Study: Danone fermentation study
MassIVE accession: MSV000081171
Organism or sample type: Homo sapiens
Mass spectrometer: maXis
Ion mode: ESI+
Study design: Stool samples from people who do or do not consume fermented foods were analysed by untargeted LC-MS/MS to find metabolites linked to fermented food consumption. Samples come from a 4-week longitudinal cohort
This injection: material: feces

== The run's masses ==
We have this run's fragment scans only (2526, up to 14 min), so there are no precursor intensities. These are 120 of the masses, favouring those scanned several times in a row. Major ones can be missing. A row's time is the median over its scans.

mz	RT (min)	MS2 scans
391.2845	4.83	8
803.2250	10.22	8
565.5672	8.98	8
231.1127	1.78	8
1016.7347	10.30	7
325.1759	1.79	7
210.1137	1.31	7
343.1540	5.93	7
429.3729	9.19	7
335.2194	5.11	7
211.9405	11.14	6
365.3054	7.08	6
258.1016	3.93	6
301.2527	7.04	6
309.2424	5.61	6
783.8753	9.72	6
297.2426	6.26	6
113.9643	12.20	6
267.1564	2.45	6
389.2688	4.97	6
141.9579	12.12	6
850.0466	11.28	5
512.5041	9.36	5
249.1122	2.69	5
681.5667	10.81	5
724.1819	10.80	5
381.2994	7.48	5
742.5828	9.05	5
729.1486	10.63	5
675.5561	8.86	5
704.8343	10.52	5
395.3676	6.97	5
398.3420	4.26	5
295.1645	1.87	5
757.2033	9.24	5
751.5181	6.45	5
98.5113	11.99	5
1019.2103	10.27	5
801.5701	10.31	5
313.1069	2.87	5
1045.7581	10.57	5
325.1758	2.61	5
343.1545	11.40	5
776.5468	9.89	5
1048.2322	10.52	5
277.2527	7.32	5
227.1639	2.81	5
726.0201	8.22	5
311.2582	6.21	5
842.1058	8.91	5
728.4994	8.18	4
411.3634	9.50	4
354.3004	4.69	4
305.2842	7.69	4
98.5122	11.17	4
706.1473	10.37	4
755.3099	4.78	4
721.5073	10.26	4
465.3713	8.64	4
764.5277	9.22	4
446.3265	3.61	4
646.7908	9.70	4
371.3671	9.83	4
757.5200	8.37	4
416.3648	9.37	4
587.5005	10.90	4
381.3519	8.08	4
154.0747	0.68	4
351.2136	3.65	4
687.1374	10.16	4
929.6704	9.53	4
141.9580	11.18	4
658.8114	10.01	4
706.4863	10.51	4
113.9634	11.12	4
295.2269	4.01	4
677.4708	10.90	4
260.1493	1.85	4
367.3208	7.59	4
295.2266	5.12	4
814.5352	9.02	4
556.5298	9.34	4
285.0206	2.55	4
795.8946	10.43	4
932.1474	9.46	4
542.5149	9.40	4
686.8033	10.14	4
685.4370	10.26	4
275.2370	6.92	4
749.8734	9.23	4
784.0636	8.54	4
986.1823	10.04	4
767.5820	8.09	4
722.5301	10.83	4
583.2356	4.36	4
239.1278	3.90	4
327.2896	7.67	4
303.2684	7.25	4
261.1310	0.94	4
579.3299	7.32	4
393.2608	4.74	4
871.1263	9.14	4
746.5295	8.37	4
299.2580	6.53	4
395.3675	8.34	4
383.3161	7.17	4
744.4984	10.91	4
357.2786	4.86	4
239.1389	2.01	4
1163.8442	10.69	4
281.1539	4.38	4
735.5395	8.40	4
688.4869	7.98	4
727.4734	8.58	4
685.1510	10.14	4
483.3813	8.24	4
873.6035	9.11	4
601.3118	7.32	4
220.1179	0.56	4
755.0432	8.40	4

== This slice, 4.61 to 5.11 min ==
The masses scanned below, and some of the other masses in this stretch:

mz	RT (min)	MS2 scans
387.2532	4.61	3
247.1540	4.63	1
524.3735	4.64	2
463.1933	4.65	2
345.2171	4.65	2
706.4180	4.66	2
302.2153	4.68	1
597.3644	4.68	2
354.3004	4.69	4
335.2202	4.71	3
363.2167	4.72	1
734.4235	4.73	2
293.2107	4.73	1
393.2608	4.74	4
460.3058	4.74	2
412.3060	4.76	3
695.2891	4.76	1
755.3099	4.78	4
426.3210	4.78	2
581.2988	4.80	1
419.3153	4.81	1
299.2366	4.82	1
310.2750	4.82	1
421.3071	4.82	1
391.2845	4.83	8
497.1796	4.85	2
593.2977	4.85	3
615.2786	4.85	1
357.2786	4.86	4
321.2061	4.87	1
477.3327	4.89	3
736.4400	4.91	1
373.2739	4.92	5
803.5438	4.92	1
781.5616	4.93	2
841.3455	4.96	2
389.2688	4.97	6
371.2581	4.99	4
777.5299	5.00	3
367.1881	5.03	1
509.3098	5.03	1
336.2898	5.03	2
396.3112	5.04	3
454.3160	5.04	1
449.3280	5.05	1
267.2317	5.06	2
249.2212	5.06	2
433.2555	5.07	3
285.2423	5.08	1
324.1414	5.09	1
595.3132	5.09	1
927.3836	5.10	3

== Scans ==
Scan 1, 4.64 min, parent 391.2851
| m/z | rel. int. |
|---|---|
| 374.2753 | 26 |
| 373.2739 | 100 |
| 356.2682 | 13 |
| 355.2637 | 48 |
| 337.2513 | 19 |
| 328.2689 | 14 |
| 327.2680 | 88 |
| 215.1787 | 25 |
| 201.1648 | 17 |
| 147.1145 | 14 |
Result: Level 3: C24H38O4 | [M+H]+ | 12-Ketolithocholic acid or isomer | C(C)(CCC(=O)O)C1CCC2C3CCC4CC(O)CCC4(C)C3CC(=O)C12C. (Lipids and lipid-like molecules / Steroids and steroid derivatives).
Peak assignments:
373.2739 C24H37O3+ (loss of H2O)
355.2637 C24H35O2+ (loss of 2 H2O)
337.2513 C24H33O+ (loss of 3 H2O)
327.2680 C23H35O+ (loss of CH2O2 + H2O)
215.1787 C16H23+

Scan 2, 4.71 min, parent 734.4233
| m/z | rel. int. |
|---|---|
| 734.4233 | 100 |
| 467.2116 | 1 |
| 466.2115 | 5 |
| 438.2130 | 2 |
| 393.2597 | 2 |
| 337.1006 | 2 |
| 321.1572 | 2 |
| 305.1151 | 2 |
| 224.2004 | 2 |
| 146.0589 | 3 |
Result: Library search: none. No confident formula.

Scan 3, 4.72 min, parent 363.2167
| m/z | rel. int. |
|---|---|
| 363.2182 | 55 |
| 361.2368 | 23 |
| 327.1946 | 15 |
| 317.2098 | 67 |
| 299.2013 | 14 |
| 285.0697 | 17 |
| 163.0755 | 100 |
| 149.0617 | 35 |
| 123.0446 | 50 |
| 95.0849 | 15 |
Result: The ion is C21H31O5+. (p = 0.99).
Peak assignments:
363.2182 C21H31O5+ (precursor)
327.1946 C21H27O3+ (loss of 2 H2O)
317.2098 C20H29O3+ (loss of CH2O2)
299.2013 C20H27O2+ (loss of CH2O2 + H2O)
163.0755 C10H11O2+
123.0446 C7H7O2+
95.0849 C7H11+

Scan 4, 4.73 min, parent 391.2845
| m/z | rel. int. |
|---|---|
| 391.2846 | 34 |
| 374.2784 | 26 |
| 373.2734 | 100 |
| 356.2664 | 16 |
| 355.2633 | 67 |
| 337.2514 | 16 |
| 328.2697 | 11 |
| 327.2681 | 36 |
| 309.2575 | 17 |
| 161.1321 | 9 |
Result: C24H38O4, [M+H]+: 12-Ketolithocholic acid or an isomer (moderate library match). CC(CCC(=O)O)C1CCC2C3CCC4CC(O)CCC4(C)C3CC(=O)C12C.
Peak assignments:
391.2846 C24H39O4+ (precursor)
373.2734 C24H37O3+ (loss of H2O)
355.2633 C24H35O2+ (loss of 2 H2O)
337.2514 C24H33O+ (loss of 3 H2O)
327.2681 C23H35O+ (loss of CH2O2 + H2O)
309.2575 C23H33+
161.1321 C12H17+

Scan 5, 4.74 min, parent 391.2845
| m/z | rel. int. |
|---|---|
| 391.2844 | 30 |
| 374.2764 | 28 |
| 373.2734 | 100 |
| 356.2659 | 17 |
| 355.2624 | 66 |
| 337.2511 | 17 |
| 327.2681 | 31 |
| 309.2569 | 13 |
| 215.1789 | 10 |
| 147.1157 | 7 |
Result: Tentative: 12-Ketolithocholic acid (C24H38O4, [M+H]+), CC(CCC(=O)O)C1CCC2C3CCC4CC(O)CCC4(C)C3CC(=O)C12C, or a close isomer. The isomer 3a,7k-chenodeoxy-cholic-acid (CC(CCC(=O)O)C1CCC2C3C(=O)CC4CC(O)CCC4(C)C3CCC12C) fits about as well.
Peak assignments:
391.2844 C24H39O4+ (precursor)
373.2734 C24H37O3+ (loss of H2O)
355.2624 C24H35O2+ (loss of 2 H2O)
337.2511 C24H33O+ (loss of 3 H2O)
327.2681 C23H35O+ (loss of CH2O2 + H2O)
309.2569 C23H33+
215.1789 C16H23+
147.1157 C11H15+

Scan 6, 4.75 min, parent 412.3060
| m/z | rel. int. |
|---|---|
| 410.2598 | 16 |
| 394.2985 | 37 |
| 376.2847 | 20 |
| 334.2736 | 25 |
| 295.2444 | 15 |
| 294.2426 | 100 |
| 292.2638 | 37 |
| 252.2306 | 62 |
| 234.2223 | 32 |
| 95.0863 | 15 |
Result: The ion is C23H42NO5+. (p = 0.92).
Structure candidates for C23H38O5 [M+NH4]+, most likely first:
Gemeprost, CCCCC(C)(C)C(O)C=CC1C(O)CC(=O)C1CCCCC=CC(=O)OC, p=17%
other, p=83%
Peak assignments:
376.2847 C23H38NO3+ (loss of 2 H2O)
334.2736 C21H36NO2+ (loss of C2H6O3)
294.2426 C18H32NO2+
292.2638 C19H34NO+
252.2306 C16H30NO+
234.2223 C16H28N+
95.0863 C7H11+

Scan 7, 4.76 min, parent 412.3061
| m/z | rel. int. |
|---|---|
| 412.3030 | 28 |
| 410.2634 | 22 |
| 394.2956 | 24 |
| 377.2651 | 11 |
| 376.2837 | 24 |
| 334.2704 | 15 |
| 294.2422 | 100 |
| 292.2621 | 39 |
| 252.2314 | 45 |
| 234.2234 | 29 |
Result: The ion is C23H42NO5+. (p = 0.99).
Peak assignments:
412.3030 C23H42NO5+ (precursor)
394.2956 C23H40NO4+ (loss of H2O)
376.2837 C23H38NO3+ (loss of 2 H2O)
294.2422 C18H32NO2+
292.2621 C19H34NO+
252.2314 C16H30NO+

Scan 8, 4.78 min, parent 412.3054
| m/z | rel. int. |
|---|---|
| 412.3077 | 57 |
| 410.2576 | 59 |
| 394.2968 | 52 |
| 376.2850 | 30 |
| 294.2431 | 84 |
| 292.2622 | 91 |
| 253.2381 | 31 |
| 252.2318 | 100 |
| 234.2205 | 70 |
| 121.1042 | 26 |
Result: The ion is C23H42NO5+. This scan alone may not settle the call. (p = 0.91).
Structure candidates for C23H38O5 [M+NH4]+, most likely first:
Gemeprost, CCCCC(C)(C)C(O)C=CC1C(O)CC(=O)C1CCCCC=CC(=O)OC, p=14%
other, p=86%
Peak assignments:
412.3077 C23H42NO5+ (precursor)
394.2968 C23H40NO4+ (loss of H2O)
376.2850 C23H38NO3+ (loss of 2 H2O)
294.2431 C18H32NO2+
292.2622 C19H34NO+
252.2318 C16H30NO+
234.2205 C16H28N+

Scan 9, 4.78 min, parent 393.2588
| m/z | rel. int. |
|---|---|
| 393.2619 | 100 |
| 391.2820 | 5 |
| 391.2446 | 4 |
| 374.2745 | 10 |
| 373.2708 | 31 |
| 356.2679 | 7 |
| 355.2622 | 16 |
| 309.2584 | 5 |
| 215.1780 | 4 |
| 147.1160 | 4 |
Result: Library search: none. No confident formula. Small ions: 147.1160 C11H15+.

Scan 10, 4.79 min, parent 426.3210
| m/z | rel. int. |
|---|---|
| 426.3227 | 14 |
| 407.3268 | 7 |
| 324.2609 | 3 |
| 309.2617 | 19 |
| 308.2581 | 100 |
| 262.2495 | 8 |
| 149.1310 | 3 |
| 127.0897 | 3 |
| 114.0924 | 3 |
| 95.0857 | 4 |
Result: Ion C24H44NO5+, likely [M+H]+ of C24H43NO5; structure open. (p = 0.77).
Peak assignments:
426.3227 C24H44NO5+ (precursor)
308.2581 C19H34NO2+

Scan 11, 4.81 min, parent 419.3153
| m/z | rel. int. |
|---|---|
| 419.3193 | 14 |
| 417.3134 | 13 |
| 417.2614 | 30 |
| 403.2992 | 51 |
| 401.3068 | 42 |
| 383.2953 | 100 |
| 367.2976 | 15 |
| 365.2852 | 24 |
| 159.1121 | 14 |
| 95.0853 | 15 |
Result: Ion C26H43O4+, likely [M+H]+ of C26H42O4; structure open.

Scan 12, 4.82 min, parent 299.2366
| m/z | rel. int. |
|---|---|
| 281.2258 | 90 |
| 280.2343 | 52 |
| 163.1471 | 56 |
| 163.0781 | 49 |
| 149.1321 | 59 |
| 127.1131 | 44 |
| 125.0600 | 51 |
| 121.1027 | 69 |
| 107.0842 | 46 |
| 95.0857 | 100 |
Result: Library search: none. No confident formula. Losses from the precursor: H2O to 281.2258. Small ions: 163.1471 C12H19+, 149.1321 C11H17+, 95.0857 C7H11+.

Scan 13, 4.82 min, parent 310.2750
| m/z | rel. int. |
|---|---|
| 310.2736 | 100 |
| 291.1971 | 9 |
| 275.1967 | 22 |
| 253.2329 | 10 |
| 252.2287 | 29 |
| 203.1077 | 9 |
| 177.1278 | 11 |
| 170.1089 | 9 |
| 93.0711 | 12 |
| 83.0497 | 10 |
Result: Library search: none. No confident formula. Small ions: 83.0497 C5H7O+.

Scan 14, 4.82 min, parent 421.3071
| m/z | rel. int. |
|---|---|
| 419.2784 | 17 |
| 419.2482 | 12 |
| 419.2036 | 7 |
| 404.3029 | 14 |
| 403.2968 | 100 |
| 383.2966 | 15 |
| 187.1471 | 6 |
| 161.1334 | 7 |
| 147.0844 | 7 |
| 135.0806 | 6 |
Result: Best ion formula, uncertain: C24H41N2O4+. This scan alone may not settle the call. (p = 0.83).
Structure candidates for C24H37NO4 [M+NH4]+, most likely first:
Edifolone, CC12CCC3C(CC=C4CC5(CCC43CCN)OCCO5)C1CCC21OCCO1, p=19%
other, p=81%
Peak assignments:
403.2968 C24H39N2O3+ (loss of H2O)
187.1471 C14H19+
135.0806 C9H11O+

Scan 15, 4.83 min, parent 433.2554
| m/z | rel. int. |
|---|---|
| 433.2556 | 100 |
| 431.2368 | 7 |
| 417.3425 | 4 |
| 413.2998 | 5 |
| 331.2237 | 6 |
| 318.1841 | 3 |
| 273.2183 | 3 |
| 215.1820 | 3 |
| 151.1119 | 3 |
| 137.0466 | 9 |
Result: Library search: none. No confident formula. Small ions: 151.1119 C10H15O+.

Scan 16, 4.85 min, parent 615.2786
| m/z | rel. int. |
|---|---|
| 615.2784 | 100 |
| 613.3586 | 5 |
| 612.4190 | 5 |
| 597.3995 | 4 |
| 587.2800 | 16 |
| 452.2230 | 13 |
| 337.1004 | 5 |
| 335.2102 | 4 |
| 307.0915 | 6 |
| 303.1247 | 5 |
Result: Best ion formula, uncertain: C32H40N4NaO7+. Another ion of the same compound would help confirm this. (p = 0.85).
Peak assignments:
615.2784 C32H40N4NaO7+ (precursor)
587.2800 C31H40N4NaO6+ (loss of CO)
452.2230 C30H30NO3+
307.0915 C14H15N2O6+

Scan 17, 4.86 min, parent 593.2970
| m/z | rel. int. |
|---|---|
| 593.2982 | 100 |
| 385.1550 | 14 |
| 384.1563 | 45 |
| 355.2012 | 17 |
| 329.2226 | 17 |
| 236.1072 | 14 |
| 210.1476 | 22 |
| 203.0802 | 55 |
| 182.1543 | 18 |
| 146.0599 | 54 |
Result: Best ion formula, uncertain: C32H41N4O7+. (p = 0.87).
Peak assignments:
593.2982 C32H41N4O7+ (precursor)
385.1550 C24H21N2O3+
355.2012 C21H27N2O3+
329.2226 C20H29N2O2+
236.1072 C16H14NO+
210.1476 C12H20NO2+
203.0802 C11H11N2O2+
182.1543 C11H20NO+
146.0599 C9H8NO+

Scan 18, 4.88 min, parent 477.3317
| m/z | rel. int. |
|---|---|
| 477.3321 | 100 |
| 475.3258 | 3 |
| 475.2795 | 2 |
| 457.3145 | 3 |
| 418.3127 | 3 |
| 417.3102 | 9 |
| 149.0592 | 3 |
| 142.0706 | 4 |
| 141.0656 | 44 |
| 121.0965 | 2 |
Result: Best ion formula, uncertain: C27H45N2O5+. (p = 0.83).
Peak assignments:
477.3321 C27H45N2O5+ (precursor)
417.3102 C25H41N2O3+ (loss of C2H4O2)
149.0592 C9H9O2+
141.0656 C6H9N2O2+

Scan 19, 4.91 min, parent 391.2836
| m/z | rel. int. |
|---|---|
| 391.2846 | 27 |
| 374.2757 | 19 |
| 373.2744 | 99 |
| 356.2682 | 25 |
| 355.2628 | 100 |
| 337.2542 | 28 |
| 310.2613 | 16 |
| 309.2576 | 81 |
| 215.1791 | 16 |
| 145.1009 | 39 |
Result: C24H38O4, seen as [M+H]+. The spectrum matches 12-Ketolithocholic acid, CC(CCC(=O)O)C1CCC2C3CCC4CC(O)CCC4(C)C3CC(=O)C12C (MSI level 2).
Peak assignments:
391.2846 C24H39O4+ (precursor)
373.2744 C24H37O3+ (loss of H2O)
355.2628 C24H35O2+ (loss of 2 H2O)
309.2576 C23H33+
215.1791 C16H23+
145.1009 C11H13+

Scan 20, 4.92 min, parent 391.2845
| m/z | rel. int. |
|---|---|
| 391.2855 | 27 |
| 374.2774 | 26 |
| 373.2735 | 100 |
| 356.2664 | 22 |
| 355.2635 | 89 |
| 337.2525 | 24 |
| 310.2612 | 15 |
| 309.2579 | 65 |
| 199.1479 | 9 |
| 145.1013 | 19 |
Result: Neutral formula C24H38O4 ([M+H]+); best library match 12-Ketolithocholic acid, SMILES CC(CCC(=O)O)C1CCC2C3CCC4CC(O)CCC4(C)C3CC(=O)C12C.
Peak assignments:
391.2855 C24H39O4+ (precursor)
373.2735 C24H37O3+ (loss of H2O)
355.2635 C24H35O2+ (loss of 2 H2O)
337.2525 C24H33O+ (loss of 3 H2O)
309.2579 C23H33+
199.1479 C15H19+
145.1013 C11H13+

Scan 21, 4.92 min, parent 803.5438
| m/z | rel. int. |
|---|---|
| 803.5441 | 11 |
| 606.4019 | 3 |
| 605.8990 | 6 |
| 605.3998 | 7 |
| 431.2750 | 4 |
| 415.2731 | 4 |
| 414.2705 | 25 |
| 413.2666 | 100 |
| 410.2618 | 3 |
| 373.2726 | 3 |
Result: The ion is C48H76NaO8+. (p = 1.00). Likely class: Steroids and steroid derivatives.
Peak assignments:
803.5441 C48H76NaO8+ (precursor)
605.3998 C33H58NaO8+

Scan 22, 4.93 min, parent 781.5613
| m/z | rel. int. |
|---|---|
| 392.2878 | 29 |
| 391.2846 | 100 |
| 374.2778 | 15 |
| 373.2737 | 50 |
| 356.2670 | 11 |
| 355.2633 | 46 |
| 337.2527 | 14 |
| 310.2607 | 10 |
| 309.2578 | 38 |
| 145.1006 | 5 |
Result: The ion is C48H77O8+. (p = 1.00).
Peak assignments:
391.2846 C24H39O4+
373.2737 C24H37O3+
355.2633 C24H35O2+
337.2527 C24H33O+
309.2578 C23H33+
145.1006 C11H13+

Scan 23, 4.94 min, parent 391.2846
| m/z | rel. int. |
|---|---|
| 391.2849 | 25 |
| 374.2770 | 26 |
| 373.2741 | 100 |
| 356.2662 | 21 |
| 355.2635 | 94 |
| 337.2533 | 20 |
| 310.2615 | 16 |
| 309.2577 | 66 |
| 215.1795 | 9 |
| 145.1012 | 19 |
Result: Neutral formula C24H38O4 ([M+H]+); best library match 12-Ketolithocholic acid, SMILES CC(CCC(=O)O)C1CCC2C3CCC4CC(O)CCC4(C)C3CC(=O)C12C.
Peak assignments:
391.2849 C24H39O4+ (precursor)
373.2741 C24H37O3+ (loss of H2O)
355.2635 C24H35O2+ (loss of 2 H2O)
337.2533 C24H33O+ (loss of 3 H2O)
309.2577 C23H33+
215.1795 C16H23+
145.1012 C11H13+

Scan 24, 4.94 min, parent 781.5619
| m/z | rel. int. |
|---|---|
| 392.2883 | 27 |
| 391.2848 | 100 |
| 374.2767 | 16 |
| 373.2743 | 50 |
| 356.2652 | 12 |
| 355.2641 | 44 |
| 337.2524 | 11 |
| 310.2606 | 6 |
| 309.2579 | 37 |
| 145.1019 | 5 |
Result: The ion is C48H77O8+. (p = 1.00). Likely class: Steroids and steroid derivatives.
Peak assignments:
391.2848 C24H39O4+
373.2743 C24H37O3+
355.2641 C24H35O2+
337.2524 C24H33O+
309.2579 C23H33+
145.1019 C11H13+

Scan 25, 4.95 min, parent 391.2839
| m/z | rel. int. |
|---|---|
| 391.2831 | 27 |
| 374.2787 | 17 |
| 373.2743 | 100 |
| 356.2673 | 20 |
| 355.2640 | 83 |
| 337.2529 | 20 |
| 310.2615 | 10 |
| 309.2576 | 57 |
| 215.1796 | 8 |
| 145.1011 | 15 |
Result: [M+H]+ of 12-Ketolithocholic acid (C24H38O4); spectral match. CC(CCC(=O)O)C1CCC2C3CCC4CC(O)CCC4(C)C3CC(=O)C12C. Class: Steroids and steroid derivatives.
Peak assignments:
391.2831 C24H39O4+ (precursor)
373.2743 C24H37O3+ (loss of H2O)
355.2640 C24H35O2+ (loss of 2 H2O)
337.2529 C24H33O+ (loss of 3 H2O)
309.2576 C23H33+
215.1796 C16H23+
145.1011 C11H13+

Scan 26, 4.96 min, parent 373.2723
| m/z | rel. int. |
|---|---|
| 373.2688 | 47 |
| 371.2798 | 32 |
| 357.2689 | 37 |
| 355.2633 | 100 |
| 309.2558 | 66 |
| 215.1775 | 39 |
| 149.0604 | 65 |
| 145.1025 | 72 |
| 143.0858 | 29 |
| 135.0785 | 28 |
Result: Best ion formula, uncertain: C24H37O3+.

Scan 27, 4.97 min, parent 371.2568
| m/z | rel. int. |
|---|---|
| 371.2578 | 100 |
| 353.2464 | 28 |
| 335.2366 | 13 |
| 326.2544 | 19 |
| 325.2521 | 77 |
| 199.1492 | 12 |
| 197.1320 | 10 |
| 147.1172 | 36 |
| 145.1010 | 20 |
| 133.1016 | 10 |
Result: The ion is C24H35O3+. (p = 1.00). Likely class: Steroids and steroid derivatives.
Peak assignments:
371.2578 C24H35O3+ (precursor)
353.2464 C24H33O2+ (loss of H2O)
335.2366 C24H31O+ (loss of 2 H2O)
325.2521 C23H33O+ (loss of CH2O2)
197.1320 C15H17+
147.1172 C11H15+
145.1010 C11H13+
133.1016 C10H13+

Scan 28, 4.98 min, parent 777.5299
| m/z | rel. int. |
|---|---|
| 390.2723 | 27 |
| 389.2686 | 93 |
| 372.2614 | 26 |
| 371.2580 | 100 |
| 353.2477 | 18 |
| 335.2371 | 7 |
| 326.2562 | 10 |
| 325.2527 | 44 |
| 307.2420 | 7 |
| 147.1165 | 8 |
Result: The ion is C48H73O8+. (p = 1.00).
Peak assignments:
389.2686 C24H37O4+
371.2580 C24H35O3+
353.2477 C24H33O2+
335.2371 C24H31O+
325.2527 C23H33O+
307.2420 C23H31+
147.1165 C11H15+

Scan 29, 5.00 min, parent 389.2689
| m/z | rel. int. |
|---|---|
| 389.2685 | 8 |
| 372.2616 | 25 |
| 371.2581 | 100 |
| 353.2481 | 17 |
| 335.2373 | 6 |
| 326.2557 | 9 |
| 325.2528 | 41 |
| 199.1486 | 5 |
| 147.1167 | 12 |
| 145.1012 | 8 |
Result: The ion is C24H37O4+. (p = 1.00). Likely class: Steroids and steroid derivatives.
Peak assignments:
389.2685 C24H37O4+ (precursor)
371.2581 C24H35O3+ (loss of H2O)
353.2481 C24H33O2+ (loss of 2 H2O)
335.2373 C24H31O+ (loss of 3 H2O)
325.2528 C23H33O+ (loss of CH2O2 + H2O)
199.1486 C15H19+
147.1167 C11H15+
145.1012 C11H13+

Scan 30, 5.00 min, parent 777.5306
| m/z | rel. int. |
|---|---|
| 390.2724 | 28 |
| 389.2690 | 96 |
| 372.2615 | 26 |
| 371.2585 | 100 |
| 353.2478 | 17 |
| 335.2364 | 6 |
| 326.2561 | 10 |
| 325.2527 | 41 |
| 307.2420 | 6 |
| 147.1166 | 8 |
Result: The ion is C48H73O8+. (p = 1.00). Likely class: Steroids and steroid derivatives.
Peak assignments:
389.2690 C24H37O4+
371.2585 C24H35O3+
353.2478 C24H33O2+
335.2364 C24H31O+
325.2527 C23H33O+
307.2420 C23H31+
147.1166 C11H15+

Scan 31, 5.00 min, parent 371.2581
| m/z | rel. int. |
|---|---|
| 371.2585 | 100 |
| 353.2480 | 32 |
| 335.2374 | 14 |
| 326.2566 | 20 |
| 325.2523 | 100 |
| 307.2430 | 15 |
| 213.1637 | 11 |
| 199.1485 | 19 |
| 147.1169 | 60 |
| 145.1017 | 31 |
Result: The ion is C24H35O3+. (p = 1.00).
Peak assignments:
371.2585 C24H35O3+ (precursor)
353.2480 C24H33O2+ (loss of H2O)
335.2374 C24H31O+ (loss of 2 H2O)
325.2523 C23H33O+ (loss of CH2O2)
307.2430 C23H31+ (loss of CH2O2 + H2O)
213.1637 C16H21+
199.1485 C15H19+
147.1169 C11H15+
145.1017 C11H13+

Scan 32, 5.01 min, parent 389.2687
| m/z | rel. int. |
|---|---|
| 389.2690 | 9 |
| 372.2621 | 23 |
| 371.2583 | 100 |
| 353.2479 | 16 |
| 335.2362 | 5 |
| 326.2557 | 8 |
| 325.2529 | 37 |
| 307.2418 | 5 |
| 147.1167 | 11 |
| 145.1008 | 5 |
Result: The ion is C24H37O4+. (p = 1.00). Likely class: Steroids and steroid derivatives.
Peak assignments:
389.2690 C24H37O4+ (precursor)
371.2583 C24H35O3+ (loss of H2O)
353.2479 C24H33O2+ (loss of 2 H2O)
335.2362 C24H31O+ (loss of 3 H2O)
325.2529 C23H33O+ (loss of CH2O2 + H2O)
307.2418 C23H31+
147.1167 C11H15+
145.1008 C11H13+

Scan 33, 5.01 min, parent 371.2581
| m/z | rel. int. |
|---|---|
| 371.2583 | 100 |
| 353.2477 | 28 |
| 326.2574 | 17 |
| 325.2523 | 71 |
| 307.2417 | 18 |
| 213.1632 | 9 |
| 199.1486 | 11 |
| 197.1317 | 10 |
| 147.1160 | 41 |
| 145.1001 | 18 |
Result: The ion is C24H35O3+. (p = 1.00). Likely class: Steroids and steroid derivatives.
Peak assignments:
371.2583 C24H35O3+ (precursor)
353.2477 C24H33O2+ (loss of H2O)
325.2523 C23H33O+ (loss of CH2O2)
307.2417 C23H31+ (loss of CH2O2 + H2O)
213.1632 C16H21+
199.1486 C15H19+
197.1317 C15H17+
147.1160 C11H15+
145.1001 C11H13+

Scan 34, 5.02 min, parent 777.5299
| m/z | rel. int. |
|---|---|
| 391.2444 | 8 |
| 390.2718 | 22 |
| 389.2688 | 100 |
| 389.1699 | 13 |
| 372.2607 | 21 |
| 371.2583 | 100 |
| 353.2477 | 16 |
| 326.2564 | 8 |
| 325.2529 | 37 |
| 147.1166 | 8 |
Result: The ion is C48H73O8+. (p = 1.00). Likely class: Steroids and steroid derivatives.
Peak assignments:
389.2688 C24H37O4+
371.2583 C24H35O3+
353.2477 C24H33O2+
325.2529 C23H33O+
147.1166 C11H15+

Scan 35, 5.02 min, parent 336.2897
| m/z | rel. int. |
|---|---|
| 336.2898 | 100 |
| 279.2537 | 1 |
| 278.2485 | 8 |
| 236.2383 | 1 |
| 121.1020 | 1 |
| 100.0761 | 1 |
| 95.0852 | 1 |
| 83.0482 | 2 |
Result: The ion is C21H38NO2+. (p = 0.99).
Peak assignments:
336.2898 C21H38NO2+ (precursor)
278.2485 C18H32NO+ (loss of C3H6O)
100.0761 C5H10NO+
95.0852 C7H11+
83.0482 C5H7O+

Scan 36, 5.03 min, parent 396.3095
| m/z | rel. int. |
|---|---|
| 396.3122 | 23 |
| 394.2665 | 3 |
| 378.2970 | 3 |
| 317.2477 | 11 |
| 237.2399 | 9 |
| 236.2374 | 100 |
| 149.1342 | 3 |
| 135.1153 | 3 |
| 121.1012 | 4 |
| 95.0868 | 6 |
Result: The ion is C23H42NO4+. This scan alone may not settle the call. (p = 0.92).
Peak assignments:
396.3122 C23H42NO4+ (precursor)
317.2477 C21H33O2+
236.2374 C16H30N+

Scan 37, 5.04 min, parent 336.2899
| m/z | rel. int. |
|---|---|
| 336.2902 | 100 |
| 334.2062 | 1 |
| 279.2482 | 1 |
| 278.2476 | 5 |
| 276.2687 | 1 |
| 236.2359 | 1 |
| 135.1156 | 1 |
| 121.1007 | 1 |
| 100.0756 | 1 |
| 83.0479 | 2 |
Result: The ion is C21H38NO2+. (p = 0.99).
Peak assignments:
336.2902 C21H38NO2+ (precursor)
278.2476 C18H32NO+ (loss of C3H6O)
276.2687 C19H34N+ (loss of C2H4O2)
236.2359 C16H30N+
135.1156 C10H15+
121.1007 C9H13+
100.0756 C5H10NO+

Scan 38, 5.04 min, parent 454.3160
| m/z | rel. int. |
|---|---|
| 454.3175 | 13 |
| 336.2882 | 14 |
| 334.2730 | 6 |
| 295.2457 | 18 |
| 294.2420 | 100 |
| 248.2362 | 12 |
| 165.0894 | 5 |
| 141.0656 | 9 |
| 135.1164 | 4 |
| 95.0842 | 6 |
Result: Best ion formula, uncertain: C25H44NO6+. (p = 0.63).
Peak assignments:
454.3175 C25H44NO6+ (precursor)
336.2882 C21H38NO2+
334.2730 C21H36NO2+
294.2420 C18H32NO2+
248.2362 C17H30N+
135.1164 C10H15+

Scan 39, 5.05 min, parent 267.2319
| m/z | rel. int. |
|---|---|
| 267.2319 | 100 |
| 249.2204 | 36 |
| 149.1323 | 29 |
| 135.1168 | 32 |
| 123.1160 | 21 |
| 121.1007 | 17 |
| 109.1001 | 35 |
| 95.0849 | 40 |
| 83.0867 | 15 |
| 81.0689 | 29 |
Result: The ion is C17H31O2+. (p = 0.99).
Peak assignments:
267.2319 C17H31O2+ (precursor)
249.2204 C17H29O+ (loss of H2O)
149.1323 C11H17+
135.1168 C10H15+
123.1160 C9H15+
121.1007 C9H13+
109.1001 C8H13+
95.0849 C7H11+
81.0689 C6H9+

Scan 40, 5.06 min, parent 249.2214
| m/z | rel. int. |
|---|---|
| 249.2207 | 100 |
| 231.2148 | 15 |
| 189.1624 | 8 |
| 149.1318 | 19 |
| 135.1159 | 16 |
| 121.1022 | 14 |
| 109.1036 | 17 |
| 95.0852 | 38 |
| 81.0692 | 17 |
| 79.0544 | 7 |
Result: The ion is C17H29O+. Another ion of the same compound would help confirm this. (p = 0.93).
Peak assignments:
249.2207 C17H29O+ (precursor)
149.1318 C11H17+
135.1159 C10H15+
95.0852 C7H11+
81.0692 C6H9+
79.0544 C6H7+

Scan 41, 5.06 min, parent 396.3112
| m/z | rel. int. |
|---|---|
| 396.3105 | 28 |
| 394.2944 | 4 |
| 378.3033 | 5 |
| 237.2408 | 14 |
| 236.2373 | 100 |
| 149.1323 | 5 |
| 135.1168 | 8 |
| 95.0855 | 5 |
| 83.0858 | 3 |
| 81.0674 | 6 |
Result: The ion is C23H42NO4+. (p = 0.98).
Peak assignments:
396.3105 C23H42NO4+ (precursor)
236.2373 C16H30N+
149.1323 C11H17+
135.1168 C10H15+
95.0855 C7H11+

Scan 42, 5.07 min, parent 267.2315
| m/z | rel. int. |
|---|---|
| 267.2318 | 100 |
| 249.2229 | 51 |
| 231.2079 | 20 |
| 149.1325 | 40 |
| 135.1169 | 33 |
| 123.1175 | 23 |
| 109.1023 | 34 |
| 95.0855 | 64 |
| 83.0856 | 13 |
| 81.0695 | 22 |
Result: The ion is C17H31O2+. (p = 0.99).
Peak assignments:
267.2318 C17H31O2+ (precursor)
149.1325 C11H17+
135.1169 C10H15+
123.1175 C9H15+
95.0855 C7H11+
83.0856 C6H11+
81.0695 C6H9+

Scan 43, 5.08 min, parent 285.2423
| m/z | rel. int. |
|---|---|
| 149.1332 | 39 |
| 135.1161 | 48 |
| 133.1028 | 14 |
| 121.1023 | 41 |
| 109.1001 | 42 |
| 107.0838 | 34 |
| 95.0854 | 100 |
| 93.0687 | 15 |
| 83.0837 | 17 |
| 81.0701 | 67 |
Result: The ion is C17H33O3+. Another ion of the same compound would help confirm this. (p = 0.92).
Peak assignments:
149.1332 C11H17+
135.1161 C10H15+
109.1001 C8H13+
95.0854 C7H11+
81.0701 C6H9+

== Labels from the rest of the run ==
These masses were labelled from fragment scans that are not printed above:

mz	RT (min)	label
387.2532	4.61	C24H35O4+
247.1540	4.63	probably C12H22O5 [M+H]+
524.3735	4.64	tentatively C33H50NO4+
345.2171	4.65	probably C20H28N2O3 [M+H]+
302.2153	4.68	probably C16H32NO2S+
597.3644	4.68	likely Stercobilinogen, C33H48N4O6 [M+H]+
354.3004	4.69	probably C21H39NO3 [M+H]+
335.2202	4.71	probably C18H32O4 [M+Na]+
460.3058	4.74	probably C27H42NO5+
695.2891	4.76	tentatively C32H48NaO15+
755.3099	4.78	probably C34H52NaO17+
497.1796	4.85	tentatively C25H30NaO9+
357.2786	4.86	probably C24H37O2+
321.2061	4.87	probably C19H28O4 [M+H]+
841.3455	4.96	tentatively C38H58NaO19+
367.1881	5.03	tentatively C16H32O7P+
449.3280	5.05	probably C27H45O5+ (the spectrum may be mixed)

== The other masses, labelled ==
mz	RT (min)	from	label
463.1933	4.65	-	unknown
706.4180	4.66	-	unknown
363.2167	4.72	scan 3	C21H31O5+
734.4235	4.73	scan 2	unknown
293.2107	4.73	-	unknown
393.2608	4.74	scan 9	unknown
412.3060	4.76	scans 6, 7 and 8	C23H42NO5+
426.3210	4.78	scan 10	probably C24H43NO5 [M+H]+
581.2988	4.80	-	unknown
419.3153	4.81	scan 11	probably C26H42O4 [M+H]+
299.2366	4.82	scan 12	unknown
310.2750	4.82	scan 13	unknown
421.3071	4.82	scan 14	tentatively C24H41N2O4+
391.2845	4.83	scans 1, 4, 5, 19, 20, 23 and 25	putatively 12-Ketolithocholic acid, C24H38O4 [M+H]+
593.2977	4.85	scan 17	tentatively C32H41N4O7+
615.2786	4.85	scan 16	tentatively C32H40N4NaO7+
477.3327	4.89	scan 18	tentatively C27H45N2O5+
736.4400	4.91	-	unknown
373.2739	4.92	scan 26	tentatively C24H37O3+
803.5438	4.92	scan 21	C48H76NaO8+
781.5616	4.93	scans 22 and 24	C48H77O8+
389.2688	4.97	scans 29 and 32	C24H37O4+
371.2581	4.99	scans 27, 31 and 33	C24H35O3+
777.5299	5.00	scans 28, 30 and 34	C48H73O8+
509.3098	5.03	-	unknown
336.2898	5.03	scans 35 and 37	C21H38NO2+
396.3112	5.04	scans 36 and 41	probably C23H42NO4+
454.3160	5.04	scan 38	tentatively C25H44NO6+
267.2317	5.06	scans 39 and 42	C17H31O2+
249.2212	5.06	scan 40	probably C17H29O+
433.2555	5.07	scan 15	unknown
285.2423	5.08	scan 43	probably C17H33O3+
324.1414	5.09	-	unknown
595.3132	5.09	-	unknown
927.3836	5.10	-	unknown